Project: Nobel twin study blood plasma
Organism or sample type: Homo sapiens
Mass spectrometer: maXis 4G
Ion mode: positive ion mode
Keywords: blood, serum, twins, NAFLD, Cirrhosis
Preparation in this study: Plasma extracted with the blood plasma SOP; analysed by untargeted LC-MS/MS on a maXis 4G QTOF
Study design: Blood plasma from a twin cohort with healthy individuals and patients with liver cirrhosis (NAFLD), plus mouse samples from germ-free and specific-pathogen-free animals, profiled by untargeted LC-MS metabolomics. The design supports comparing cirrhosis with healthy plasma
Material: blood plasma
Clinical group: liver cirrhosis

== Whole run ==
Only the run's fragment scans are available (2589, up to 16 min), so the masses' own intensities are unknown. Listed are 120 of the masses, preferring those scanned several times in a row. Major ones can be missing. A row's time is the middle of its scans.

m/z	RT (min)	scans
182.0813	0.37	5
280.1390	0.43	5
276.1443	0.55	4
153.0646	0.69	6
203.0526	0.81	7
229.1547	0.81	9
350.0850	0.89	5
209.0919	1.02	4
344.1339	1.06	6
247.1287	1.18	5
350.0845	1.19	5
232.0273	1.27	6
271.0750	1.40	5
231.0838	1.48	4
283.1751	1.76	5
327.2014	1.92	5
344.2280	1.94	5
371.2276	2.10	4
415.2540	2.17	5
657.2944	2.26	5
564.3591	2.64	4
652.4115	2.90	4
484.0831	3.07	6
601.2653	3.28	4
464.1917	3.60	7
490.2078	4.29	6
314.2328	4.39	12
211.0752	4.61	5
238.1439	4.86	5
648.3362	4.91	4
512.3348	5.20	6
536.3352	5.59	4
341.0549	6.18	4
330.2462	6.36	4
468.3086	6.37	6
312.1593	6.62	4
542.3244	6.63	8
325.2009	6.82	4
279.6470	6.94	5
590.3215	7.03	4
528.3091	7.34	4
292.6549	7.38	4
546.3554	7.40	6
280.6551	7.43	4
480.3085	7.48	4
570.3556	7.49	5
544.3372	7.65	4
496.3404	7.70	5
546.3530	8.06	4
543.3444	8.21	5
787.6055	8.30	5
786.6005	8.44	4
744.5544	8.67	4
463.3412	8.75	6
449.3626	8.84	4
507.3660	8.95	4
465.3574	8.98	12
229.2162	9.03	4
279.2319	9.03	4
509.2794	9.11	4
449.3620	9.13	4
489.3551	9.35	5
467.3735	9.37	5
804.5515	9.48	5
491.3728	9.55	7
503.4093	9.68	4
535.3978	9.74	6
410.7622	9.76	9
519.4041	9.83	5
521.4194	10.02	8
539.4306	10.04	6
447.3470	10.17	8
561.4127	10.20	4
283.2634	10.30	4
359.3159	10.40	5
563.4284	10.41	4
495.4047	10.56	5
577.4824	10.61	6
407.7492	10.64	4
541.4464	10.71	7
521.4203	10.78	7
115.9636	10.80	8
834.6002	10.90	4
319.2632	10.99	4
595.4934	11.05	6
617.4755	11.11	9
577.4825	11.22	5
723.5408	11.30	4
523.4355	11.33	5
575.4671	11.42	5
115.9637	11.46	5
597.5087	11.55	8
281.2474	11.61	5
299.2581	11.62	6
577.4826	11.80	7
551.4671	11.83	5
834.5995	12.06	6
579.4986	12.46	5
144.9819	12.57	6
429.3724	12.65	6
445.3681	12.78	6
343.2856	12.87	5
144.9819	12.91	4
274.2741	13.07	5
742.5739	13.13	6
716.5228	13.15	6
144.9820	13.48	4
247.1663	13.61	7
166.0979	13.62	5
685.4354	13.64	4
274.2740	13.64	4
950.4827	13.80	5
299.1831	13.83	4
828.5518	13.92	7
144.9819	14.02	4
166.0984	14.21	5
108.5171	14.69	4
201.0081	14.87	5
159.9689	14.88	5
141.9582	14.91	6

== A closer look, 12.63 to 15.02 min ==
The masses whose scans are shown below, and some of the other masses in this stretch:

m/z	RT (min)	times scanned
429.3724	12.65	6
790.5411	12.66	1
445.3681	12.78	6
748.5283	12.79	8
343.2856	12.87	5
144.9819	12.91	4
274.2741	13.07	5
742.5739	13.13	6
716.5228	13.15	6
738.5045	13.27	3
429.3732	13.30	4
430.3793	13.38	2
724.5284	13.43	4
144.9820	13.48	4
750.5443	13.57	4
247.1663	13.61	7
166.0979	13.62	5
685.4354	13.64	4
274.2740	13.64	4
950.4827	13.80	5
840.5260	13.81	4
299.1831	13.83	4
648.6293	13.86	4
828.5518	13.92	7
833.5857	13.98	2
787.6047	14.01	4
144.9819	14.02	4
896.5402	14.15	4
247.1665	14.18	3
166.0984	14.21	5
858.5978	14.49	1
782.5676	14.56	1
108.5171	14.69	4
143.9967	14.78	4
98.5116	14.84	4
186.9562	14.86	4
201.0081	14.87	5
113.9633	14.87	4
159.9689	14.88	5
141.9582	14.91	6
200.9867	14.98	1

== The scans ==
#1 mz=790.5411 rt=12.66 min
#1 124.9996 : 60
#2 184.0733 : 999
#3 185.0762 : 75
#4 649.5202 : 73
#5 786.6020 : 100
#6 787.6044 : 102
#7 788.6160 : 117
The ion is C45H77NO8P+. Confidence 0.99. Likely class: Glycerophospholipids.
Fragment ions: 124.9996: C2H6O4P+ | 184.0733: C5H15NO4P+

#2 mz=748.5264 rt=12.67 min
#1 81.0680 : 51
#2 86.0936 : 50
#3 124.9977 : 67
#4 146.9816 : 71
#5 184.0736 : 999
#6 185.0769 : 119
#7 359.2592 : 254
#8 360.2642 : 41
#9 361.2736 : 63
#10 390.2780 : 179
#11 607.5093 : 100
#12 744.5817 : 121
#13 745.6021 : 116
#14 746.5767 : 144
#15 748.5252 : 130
The ion is C43H75NO7P+. Confidence 0.96. Likely class: Glycerophospholipids.
Fragment ions: 184.0736: C5H15NO4P+ | 359.2592: C26H33N+• | 361.2736: C23H37O3+ | 390.2780: C27H36NO+ | 748.5252: C43H75NO7P+ precursor

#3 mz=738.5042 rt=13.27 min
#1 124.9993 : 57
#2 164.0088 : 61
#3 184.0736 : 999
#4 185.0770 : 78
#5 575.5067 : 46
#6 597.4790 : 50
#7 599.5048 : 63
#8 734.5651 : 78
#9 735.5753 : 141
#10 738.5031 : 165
The ion is C41H73NO8P+. Confidence 0.99. Likely class: Glycerophospholipids.
Fragment ions: 124.9993: C2H6O4P+ | 184.0736: C5H15NO4P+ | 738.5031: C41H73NO8P+ precursor

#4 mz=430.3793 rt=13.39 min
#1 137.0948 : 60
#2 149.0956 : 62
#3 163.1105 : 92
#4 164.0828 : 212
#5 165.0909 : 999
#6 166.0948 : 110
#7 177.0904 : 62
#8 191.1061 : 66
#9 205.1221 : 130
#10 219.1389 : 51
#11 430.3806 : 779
Fragments with one fitting formula: 165.0909 C10H13O2+, 149.0956 C10H13O+.

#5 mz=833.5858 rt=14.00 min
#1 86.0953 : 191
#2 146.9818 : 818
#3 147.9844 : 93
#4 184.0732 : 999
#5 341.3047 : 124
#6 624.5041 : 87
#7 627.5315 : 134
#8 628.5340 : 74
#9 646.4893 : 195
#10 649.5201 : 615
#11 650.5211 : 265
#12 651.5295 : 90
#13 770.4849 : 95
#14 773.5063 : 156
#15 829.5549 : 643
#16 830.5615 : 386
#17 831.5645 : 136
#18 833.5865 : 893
Tentative composition C48H83NO8P+. What was isolated is the M+1 isotope of that ion.

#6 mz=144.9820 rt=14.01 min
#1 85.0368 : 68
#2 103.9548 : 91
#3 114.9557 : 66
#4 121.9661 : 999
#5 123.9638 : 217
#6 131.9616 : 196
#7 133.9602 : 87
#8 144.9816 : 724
Likely inorganic or metal-containing ion. Confidence 0.80.

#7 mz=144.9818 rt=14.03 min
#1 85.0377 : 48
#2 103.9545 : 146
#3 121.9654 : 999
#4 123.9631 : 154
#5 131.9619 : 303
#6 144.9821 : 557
Likely inorganic or metal-containing ion. Confidence 0.80.

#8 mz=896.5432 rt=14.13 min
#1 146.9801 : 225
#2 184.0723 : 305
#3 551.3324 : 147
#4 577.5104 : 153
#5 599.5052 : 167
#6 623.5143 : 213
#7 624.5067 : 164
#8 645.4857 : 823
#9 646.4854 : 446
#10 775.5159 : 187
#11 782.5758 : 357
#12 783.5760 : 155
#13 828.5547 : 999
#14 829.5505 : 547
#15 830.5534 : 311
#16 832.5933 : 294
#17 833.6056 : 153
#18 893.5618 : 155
Tentative composition C49H80NNaO10P+. Another ion of the same compound would help confirm this.

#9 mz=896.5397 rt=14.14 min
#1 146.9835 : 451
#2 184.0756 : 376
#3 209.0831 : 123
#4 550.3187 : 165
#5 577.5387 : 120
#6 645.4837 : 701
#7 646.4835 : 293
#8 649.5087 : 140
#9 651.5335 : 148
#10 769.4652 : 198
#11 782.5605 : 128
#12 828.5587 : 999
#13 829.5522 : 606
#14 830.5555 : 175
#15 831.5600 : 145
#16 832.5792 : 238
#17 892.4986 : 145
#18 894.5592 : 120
Tentative composition C49H80NNaO10P+. Another ion of the same compound would help confirm this. Confidence 0.67.
Fragment ions: 146.9835: C4H4O4P+ | 184.0756: C12H10NO+ | 209.0831: C14H11NO+• | 651.5335: C43H71O4+ | 782.5605: C48H79O6P+•

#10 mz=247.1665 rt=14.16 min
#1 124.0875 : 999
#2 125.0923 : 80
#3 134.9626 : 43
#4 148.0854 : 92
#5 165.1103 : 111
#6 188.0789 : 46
Tentative composition C12H19N6+. This scan alone may not settle the call. Confidence 0.90.
Fragment ions: 124.0875: C6H10N3+ (C6H9N3 lost)

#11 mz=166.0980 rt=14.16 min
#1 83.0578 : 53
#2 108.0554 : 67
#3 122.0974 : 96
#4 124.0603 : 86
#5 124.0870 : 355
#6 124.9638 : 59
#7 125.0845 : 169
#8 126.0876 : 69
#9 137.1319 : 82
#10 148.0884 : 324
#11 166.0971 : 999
Tentative composition C8H12N3O+. This scan alone may not settle the call.

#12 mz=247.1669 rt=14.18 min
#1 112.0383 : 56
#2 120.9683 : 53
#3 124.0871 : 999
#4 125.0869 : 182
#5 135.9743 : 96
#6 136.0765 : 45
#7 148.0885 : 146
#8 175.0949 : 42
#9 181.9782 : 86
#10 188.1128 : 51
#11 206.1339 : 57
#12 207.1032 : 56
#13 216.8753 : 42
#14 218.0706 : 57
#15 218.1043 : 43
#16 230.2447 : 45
Tentative composition C12H19N6+. This scan alone may not settle the call. Confidence 0.90.
Fragment ions: 124.0871: C6H10N3+ (C6H9N3 lost)

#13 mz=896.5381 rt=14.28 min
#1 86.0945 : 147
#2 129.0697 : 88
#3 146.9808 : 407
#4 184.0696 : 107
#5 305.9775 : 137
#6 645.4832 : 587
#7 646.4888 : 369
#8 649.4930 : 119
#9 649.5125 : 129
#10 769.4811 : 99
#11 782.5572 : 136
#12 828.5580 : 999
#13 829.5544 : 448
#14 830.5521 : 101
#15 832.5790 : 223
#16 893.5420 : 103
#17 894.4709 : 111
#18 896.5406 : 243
Tentative composition C49H80NNaO10P+. Another ion of the same compound would help confirm this.

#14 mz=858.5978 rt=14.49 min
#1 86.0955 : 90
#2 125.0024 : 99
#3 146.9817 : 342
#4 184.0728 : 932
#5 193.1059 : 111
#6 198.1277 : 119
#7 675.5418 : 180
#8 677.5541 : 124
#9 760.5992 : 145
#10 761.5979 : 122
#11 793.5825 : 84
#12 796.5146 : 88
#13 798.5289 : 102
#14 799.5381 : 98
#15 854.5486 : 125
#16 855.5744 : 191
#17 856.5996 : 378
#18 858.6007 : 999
Tentative composition C48H86NNaO8P+. Confidence 0.58.
Fragment ions: 86.0955: C5H12N+ | 146.9817: C2H5NaO4P+ | 193.1059: C8H17O5+ | 198.1277: C14H16N+ | 760.5992: C46H83NO5P+ (C2H3NaO3 lost) | 858.6007: C48H86NNaO8P+ precursor

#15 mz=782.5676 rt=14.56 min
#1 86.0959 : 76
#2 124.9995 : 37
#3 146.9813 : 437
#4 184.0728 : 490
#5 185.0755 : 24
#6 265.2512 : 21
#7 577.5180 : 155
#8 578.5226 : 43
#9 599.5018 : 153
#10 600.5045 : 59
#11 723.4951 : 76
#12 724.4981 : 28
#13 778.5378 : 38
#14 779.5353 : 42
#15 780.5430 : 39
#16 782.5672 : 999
The ion is C42H82NNaO8P+. Confidence 1.00. Likely class: Glycerophospholipids.
Fragment ions: 86.0959: C5H12N+ | 146.9813: C2H5NaO4P+ | 265.2512: C18H33O+ | 577.5180: C37H69O4+ | 599.5018: C39H67O4+ | 782.5672: C42H82NNaO8P+ precursor

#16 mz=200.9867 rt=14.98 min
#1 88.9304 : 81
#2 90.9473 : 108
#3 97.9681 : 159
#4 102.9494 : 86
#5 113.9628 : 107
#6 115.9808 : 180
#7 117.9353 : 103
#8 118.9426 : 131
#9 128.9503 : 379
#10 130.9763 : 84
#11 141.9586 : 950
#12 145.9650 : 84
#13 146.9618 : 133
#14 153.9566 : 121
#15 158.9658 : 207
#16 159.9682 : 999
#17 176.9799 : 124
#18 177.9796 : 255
Likely inorganic or metal-containing ion. Confidence 0.65.

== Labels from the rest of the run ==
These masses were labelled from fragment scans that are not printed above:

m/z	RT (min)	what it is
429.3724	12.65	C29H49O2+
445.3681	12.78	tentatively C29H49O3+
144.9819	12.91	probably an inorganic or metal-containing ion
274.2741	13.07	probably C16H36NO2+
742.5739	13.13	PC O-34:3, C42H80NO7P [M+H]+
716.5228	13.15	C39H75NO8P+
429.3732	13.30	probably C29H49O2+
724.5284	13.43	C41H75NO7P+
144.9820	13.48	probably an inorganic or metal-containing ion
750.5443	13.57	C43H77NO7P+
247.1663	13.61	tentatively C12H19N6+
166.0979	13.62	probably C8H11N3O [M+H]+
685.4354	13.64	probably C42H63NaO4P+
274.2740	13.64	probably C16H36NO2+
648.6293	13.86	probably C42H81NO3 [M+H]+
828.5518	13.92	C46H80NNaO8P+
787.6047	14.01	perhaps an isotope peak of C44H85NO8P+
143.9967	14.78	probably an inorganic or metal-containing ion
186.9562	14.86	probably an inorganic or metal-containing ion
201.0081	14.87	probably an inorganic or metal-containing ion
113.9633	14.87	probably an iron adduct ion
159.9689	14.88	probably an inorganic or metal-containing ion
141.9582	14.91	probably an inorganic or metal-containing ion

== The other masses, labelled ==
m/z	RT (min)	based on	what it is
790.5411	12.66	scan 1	C45H77NO8P+
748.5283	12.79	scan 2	C43H75NO7P+
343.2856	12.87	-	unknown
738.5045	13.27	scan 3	C41H73NO8P+
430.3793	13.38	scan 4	unknown
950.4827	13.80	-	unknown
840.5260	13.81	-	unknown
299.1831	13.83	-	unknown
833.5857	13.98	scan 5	perhaps an isotope peak of C48H83NO8P+
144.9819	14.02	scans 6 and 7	probably an inorganic or metal-containing ion
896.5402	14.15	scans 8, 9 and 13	tentatively C49H80NNaO10P+
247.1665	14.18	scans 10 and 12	tentatively C12H19N6+
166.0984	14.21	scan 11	tentatively C8H12N3O+
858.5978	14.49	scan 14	tentatively C48H86NNaO8P+
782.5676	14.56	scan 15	C42H82NNaO8P+
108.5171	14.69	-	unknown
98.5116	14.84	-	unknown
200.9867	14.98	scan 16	probably an inorganic or metal-containing ion